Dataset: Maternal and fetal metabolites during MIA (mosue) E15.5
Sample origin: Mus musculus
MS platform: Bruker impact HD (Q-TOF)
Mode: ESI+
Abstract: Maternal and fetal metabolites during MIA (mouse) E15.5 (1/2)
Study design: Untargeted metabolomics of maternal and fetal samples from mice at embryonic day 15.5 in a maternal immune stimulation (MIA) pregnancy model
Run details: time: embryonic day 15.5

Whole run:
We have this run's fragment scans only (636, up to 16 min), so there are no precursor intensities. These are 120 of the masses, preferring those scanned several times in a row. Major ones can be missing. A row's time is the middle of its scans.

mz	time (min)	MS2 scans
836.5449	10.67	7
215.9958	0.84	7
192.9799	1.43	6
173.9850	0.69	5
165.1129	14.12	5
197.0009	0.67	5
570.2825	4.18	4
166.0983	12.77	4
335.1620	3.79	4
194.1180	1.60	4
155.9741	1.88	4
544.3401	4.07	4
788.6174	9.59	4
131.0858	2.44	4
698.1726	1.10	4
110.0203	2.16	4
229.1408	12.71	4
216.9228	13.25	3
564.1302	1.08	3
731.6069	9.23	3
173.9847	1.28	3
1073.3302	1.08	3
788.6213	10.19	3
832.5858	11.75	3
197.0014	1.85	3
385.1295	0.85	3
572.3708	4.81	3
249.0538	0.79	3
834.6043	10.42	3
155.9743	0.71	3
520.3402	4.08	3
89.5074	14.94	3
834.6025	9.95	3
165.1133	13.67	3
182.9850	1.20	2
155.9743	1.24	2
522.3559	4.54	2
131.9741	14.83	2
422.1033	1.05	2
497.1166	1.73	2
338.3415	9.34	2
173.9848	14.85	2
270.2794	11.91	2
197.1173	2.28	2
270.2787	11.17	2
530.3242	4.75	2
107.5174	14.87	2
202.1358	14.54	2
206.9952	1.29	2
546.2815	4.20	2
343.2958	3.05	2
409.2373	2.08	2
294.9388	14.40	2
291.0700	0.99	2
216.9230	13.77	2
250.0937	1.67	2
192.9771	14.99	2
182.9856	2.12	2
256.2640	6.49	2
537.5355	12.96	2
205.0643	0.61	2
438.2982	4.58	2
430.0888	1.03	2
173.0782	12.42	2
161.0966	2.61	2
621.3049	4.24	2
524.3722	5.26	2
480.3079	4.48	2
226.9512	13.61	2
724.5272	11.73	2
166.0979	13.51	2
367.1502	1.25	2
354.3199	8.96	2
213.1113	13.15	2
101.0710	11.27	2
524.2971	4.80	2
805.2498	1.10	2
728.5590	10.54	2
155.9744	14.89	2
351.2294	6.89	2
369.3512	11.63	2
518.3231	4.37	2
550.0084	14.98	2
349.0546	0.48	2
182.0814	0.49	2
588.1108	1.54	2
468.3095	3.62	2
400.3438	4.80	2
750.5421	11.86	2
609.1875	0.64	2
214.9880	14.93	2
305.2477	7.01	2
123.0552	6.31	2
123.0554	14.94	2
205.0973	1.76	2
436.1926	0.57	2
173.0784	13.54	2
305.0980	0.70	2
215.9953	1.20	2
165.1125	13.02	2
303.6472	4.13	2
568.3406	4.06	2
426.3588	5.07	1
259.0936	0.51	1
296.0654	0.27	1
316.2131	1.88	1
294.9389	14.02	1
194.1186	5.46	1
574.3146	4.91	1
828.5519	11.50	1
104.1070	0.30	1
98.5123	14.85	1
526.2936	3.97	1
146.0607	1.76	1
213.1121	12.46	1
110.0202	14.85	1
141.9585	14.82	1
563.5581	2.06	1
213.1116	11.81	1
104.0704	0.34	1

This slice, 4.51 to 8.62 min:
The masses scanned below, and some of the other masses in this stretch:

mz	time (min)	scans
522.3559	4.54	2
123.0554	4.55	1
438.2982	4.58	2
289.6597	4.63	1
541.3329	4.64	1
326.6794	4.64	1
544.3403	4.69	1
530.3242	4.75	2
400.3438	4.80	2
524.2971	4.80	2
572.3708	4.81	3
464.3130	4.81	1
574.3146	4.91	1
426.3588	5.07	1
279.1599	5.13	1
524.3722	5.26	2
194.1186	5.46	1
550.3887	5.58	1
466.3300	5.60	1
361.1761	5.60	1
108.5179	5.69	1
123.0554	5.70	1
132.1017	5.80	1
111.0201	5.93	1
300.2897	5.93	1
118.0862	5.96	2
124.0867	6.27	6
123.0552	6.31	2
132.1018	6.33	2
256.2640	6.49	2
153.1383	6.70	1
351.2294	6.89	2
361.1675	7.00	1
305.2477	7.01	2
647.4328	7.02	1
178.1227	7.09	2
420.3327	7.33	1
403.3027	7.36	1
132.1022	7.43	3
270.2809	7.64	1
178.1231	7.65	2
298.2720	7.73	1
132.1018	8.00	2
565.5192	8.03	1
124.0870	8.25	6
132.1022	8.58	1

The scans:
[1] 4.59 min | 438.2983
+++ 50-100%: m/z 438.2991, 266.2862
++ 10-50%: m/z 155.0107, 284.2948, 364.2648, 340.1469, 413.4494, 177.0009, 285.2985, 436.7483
A weak lead: LPE O-16:1, C21H44NO6P, [M+H]+.

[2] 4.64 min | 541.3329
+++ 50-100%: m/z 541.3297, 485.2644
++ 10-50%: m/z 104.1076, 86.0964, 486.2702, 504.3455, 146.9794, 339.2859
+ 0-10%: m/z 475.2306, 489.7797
Small ions: 104.1076 C5H14NO+, 86.0964 C5H12N+. No formula scored well. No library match.

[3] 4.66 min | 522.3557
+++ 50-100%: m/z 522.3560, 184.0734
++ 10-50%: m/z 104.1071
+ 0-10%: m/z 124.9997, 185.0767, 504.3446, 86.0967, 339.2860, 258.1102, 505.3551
[M+H]+ of LPC 18:1, C26H52NO7P (rule-based lipid annotation). The chain is known only by its carbons and double bonds.
Annotated peaks:
- 86.0967 C5H12N+
- 104.1071 C5H14NO+
- 124.9997 C2H6O4P+
- 184.0734 C5H15NO4P+
- 504.3446 C26H51NO6P+
- 522.3560 C26H53NO7P+ precursor

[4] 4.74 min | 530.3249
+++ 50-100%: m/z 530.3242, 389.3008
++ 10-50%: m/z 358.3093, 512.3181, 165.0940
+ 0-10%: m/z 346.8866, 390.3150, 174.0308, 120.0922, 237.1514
Best ion formula, uncertain: C27H49NO7P+. A better scan would help confirm this.

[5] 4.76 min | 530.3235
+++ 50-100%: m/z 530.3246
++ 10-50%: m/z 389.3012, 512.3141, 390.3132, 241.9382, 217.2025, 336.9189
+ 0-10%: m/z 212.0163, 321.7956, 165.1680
Best ion formula, uncertain: C27H49NO7P+.

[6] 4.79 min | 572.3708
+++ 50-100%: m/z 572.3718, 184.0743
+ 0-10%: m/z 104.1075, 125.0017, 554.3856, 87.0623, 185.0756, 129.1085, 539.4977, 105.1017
Lipid: LPC 22:4 (C30H54NO7P, [M+H]+). Double-bond position and branching are not determined.
Annotated peaks:
- 104.1075 C5H14NO+
- 184.0743 C5H15NO4P+
- 572.3718 C30H55NO7P+ precursor

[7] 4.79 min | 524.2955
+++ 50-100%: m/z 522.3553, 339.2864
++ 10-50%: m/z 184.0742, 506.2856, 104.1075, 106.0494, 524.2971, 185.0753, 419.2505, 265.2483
Neutral losses: H2O to 506.2856. Small ions: 106.0494 C3H8NO3+, 104.1075 C5H14NO+. No formula scored well. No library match.

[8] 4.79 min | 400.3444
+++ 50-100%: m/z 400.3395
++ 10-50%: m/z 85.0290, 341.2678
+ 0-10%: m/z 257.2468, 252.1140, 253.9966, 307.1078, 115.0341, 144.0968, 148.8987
Ion formula C23H46NO4+; adduct and structure open. A better scan would help confirm this. (p = 0.94).
Annotated peaks:
- 85.0290 C4H5O2+
- 257.2468 C16H33O2+
- 341.2678 C20H37O4+
- 400.3395 C23H46NO4+ precursor

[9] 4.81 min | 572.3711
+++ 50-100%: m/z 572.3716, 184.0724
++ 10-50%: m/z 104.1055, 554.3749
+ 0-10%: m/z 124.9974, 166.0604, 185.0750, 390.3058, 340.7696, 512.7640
Ion C30H55NO7P+, likely [M+H]+ of C30H54NO7P; structure open. (p = 0.87). Likely class: Glycerophospholipids.
Annotated peaks:
- 184.0724 C5H15NO4P+
- 572.3716 C30H55NO7P+ precursor

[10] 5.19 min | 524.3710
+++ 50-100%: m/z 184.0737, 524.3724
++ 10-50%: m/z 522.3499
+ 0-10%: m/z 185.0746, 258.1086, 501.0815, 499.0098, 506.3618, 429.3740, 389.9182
Ion formula C26H55NO7P+; adduct and structure open. (p = 0.99).
Annotated peaks:
- 184.0737 C5H15NO4P+
- 258.1086 C8H21NO6P+
- 506.3618 C26H53NO6P+
- 524.3724 C26H55NO7P+ precursor

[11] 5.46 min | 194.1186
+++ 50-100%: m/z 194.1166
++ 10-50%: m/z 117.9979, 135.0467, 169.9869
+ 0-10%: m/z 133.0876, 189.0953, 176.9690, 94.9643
Best ion formula, uncertain: C11H16NO2+. A better scan would help confirm this.

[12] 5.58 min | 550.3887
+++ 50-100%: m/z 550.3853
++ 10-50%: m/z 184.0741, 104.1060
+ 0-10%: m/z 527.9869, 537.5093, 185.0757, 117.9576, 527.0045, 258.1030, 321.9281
Level 3: LPC 20:1 | C28H56NO7P | [M+H]+. Double-bond position and branching are not determined.
Annotated peaks:
- 104.1060 C5H14NO+
- 184.0741 C5H15NO4P+
- 550.3853 C28H57NO7P+ precursor

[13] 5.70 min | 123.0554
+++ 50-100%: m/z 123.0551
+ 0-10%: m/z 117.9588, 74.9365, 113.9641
Ion C6H7N2O+, likely [M+H]+ of C6H6N2O; structure open.

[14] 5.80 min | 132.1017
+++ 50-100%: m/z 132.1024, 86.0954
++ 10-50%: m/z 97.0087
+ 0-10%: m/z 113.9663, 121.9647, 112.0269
Ion C6H14NO2+, likely [M+H]+ of C6H13NO2; structure open. (p = 0.91). Likely class: Carboxylic acids and derivatives.
Chance of each structure for C6H13NO2 [M+H]+:
- 0.36 Leucine, CC(C)CC(N)C(=O)O
- 0.64 something else
Annotated peaks:
- 86.0954 C5H12N+
- 132.1024 C6H14NO2+ precursor

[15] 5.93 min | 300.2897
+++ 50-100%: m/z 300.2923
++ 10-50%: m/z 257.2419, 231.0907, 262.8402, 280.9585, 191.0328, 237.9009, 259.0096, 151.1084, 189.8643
Ion formula C18H38NO2+; adduct and structure open.

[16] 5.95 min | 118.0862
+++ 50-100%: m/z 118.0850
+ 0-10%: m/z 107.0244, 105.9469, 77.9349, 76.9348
Ion formula C5H12NO2+; adduct and structure open.

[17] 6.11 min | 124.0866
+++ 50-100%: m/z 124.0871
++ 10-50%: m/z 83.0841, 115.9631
Best ion formula, uncertain: C6H10N3+. A better scan would help confirm this.

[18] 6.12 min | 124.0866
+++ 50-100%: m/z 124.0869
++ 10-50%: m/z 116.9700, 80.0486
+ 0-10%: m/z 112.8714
Ion C6H10N3+, likely [M+H]+ of C6H9N3; structure open.

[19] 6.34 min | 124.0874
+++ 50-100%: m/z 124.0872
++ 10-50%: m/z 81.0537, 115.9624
Best ion formula, uncertain: C6H10N3+. A better scan would help confirm this.

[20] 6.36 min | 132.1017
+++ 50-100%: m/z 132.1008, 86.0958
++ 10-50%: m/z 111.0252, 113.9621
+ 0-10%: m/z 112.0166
Ion C6H14NO2+, likely [M+H]+ of C6H13NO2; structure open. (p = 0.96). Likely class: Carboxylic acids and derivatives.
Annotated peaks:
- 86.0958 C5H12N+
- 132.1008 C6H14NO2+ precursor

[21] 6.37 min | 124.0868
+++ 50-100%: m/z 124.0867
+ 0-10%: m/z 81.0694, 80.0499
Best ion formula, uncertain: C6H10N3+. A better scan would help confirm this.

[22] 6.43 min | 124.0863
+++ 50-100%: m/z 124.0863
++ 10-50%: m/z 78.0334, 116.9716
Ion C6H10N3+, likely [M+H]+ of C6H9N3; structure open. A better scan would help confirm this. (p = 0.87).
Chance of each structure for C6H9N3 [M+H]+:
- 0.28 3,3'-Iminobispropanenitrile, N#CCCNCCC#N
- 0.14 2,5-dimethylpyrimidin-4-amine, Cc1ncc(C)c(N)n1
- 0.58 something else
Annotated peaks:
- 78.0334 C5H4N+
- 124.0863 C6H10N3+ precursor

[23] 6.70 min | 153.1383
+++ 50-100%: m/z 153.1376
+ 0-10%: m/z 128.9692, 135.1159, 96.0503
Best ion formula, uncertain: C9H17N2+.

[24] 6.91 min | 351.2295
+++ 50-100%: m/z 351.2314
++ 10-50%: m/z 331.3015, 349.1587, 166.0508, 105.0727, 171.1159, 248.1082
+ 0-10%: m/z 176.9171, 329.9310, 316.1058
Ion formula C22H32NaO2+; adduct and structure open. Another ion of the same compound would help confirm this.

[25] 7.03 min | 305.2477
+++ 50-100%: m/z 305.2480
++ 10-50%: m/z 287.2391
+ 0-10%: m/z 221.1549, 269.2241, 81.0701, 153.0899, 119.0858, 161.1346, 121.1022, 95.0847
Ion C20H33O2+, likely [M+H]+ of C20H32O2; structure open. (p = 0.84).
Annotated peaks:
- 81.0701 C6H9+
- 95.0847 C7H11+
- 119.0858 C9H11+
- 121.1022 C9H13+
- 221.1549 C14H21O2+
- 287.2391 C20H31O+
- 305.2480 C20H33O2+ precursor

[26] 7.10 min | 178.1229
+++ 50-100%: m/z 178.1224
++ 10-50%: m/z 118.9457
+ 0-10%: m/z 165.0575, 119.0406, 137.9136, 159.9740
Best ion formula, uncertain: C11H16NO+. A better scan would help confirm this.

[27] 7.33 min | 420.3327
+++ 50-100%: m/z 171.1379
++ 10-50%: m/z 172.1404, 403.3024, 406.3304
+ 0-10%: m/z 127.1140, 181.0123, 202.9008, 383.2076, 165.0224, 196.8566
Tentatively Triethylene glycol bis(2-ethylhexanoate), CCCCC(CC)C(=O)OCCOCCOCCOC(=O)C(CC)CCCC or a related isomer (C22H42O6, [M+NH4]+). (p = 0.58).
Chance of each structure for C22H42O6 [M+NH4]+:
- 0.43 Triethylene glycol bis(2-ethylhexanoate), CCCCC(CC)C(=O)OCCOCCOCCOC(=O)C(CC)CCCC
- 0.14 2-[2-(2-octanoyloxyethoxy)ethoxy]ethyl octanoate, CCCCCCCC(=O)OCCOCCOCCOC(=O)CCCCCCC
- 0.43 something else
Annotated peaks:
- 171.1379 C10H19O2+

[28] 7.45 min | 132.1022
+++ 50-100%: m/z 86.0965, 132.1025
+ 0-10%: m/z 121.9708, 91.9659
Ion C6H14NO2+, likely [M+H]+ of C6H13NO2; structure open. (p = 0.88). Likely class: Carboxylic acids and derivatives.
Chance of each structure for C6H13NO2 [M+H]+:
- 0.26 Leucine, CC(C)CC(N)C(=O)O
- 0.04 Isoleucine, CCC(C)C(N)C(=O)O
- 0.70 something else
Annotated peaks:
- 86.0965 C5H12N+
- 132.1025 C6H14NO2+ precursor

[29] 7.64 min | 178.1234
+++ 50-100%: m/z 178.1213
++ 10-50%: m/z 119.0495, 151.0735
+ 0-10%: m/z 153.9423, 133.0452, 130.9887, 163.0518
Best ion formula, uncertain: C11H16NO+. A better scan would help confirm this.

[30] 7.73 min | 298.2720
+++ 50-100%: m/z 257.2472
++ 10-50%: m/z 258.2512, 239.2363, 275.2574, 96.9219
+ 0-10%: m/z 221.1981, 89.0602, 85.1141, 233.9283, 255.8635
Best ion formula, uncertain: C18H36NO2+. (p = 0.68).
Annotated peaks:
- 239.2363 C16H31O+
- 257.2472 C16H33O2+

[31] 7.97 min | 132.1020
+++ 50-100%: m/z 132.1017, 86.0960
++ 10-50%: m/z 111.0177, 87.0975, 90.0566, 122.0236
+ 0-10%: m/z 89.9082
Tentatively Leucine, CC(C)CC(N)C(=O)O or a related isomer (C6H13NO2, [M+H]+). (p = 0.56). Likely class: Carboxylic acids and derivatives. A better scan would help confirm this.
Annotated peaks:
- 86.0960 C5H12N+
- 132.1017 C6H14NO2+ precursor

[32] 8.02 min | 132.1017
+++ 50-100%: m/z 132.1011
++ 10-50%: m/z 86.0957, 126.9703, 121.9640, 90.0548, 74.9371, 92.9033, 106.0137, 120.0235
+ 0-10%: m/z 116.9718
Ion C6H14NO2+, likely [M+H]+ of C6H13NO2; structure open.

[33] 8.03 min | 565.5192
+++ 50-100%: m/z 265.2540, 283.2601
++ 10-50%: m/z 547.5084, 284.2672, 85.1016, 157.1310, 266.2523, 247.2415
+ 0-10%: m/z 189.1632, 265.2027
Ion formula C36H69O4+; adduct and structure open. (p = 0.98).
Annotated peaks:
- 85.1016 C6H13+
- 189.1632 C14H21+
- 247.2415 C18H31+
- 265.2540 C18H33O+
- 547.5084 C36H67O3+

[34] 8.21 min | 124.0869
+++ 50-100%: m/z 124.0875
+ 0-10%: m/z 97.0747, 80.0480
Best ion formula, uncertain: C6H10N3+. A better scan would help confirm this.

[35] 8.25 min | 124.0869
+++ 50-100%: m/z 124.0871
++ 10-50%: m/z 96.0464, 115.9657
Best ion formula, uncertain: C6H10N3+. A better scan would help confirm this.

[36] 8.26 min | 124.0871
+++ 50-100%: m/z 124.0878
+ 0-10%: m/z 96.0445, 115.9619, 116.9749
Best ion formula, uncertain: C6H10N3+. A better scan would help confirm this.

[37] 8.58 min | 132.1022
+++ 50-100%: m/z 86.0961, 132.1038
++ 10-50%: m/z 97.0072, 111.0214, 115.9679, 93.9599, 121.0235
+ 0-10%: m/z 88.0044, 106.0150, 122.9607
Neutral losses: CH2O2 to 86.0961. Small ions: 86.0961 C5H12N+. Formula candidates: C6H14NO2+ 0.24. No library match.

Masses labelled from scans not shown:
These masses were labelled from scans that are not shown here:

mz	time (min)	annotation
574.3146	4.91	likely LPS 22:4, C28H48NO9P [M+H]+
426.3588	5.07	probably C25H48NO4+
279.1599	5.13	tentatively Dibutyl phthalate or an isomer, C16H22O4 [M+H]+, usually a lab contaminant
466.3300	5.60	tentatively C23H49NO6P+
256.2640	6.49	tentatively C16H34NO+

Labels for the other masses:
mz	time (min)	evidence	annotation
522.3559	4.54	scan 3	LPC 18:1, C26H52NO7P [M+H]+
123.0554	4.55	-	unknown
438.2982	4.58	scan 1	tentatively LPE O-16:1, C21H44NO6P [M+H]+
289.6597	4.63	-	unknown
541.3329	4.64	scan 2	unknown
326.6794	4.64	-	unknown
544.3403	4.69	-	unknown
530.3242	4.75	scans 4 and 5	tentatively C27H49NO7P+
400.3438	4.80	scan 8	probably C23H46NO4+
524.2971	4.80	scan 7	unknown
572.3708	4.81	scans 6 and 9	LPC 22:4, C30H54NO7P [M+H]+
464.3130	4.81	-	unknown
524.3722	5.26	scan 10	C26H55NO7P+
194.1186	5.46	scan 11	tentatively C11H16NO2+
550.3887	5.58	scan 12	LPC 20:1, C28H56NO7P [M+H]+
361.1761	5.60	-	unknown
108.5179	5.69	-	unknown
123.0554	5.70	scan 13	probably C6H6N2O [M+H]+
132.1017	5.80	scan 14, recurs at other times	probably C6H13NO2 [M+H]+ (perhaps background, or a peak's tail)
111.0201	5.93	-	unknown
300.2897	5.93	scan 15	probably C18H38NO2+
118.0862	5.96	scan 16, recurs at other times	probably C5H12NO2+ (perhaps background, or a peak's tail)
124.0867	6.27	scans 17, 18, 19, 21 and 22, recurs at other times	probably C6H9N3 [M+H]+ (perhaps background, or a peak's tail)
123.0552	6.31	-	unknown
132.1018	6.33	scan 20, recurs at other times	probably C6H13NO2 [M+H]+ (perhaps background, or a peak's tail)
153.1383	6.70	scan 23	tentatively C9H17N2+
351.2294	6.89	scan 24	probably C22H32NaO2+
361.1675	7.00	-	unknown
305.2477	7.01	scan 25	probably C20H32O2 [M+H]+
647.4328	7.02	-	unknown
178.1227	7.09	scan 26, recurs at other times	tentatively C11H16NO+ (perhaps background, or a peak's tail)
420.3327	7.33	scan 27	tentatively Triethylene glycol bis(2-ethylhexanoate) or an isomer, C22H42O6 [M+NH4]+, usually a lab contaminant
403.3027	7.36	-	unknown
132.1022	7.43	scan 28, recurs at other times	probably C6H13NO2 [M+H]+ (perhaps background, or a peak's tail)
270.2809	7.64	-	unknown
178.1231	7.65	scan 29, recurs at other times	tentatively C11H16NO+ (perhaps background, or a peak's tail)
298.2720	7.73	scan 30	tentatively C18H36NO2+
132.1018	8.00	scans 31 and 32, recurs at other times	tentatively Leucine or an isomer, C6H13NO2 [M+H]+ (perhaps background, or a peak's tail)
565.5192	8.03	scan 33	C36H69O4+
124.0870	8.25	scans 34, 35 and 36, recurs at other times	tentatively C6H10N3+ (perhaps background, or a peak's tail)
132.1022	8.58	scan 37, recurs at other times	unknown (perhaps background, or a peak's tail)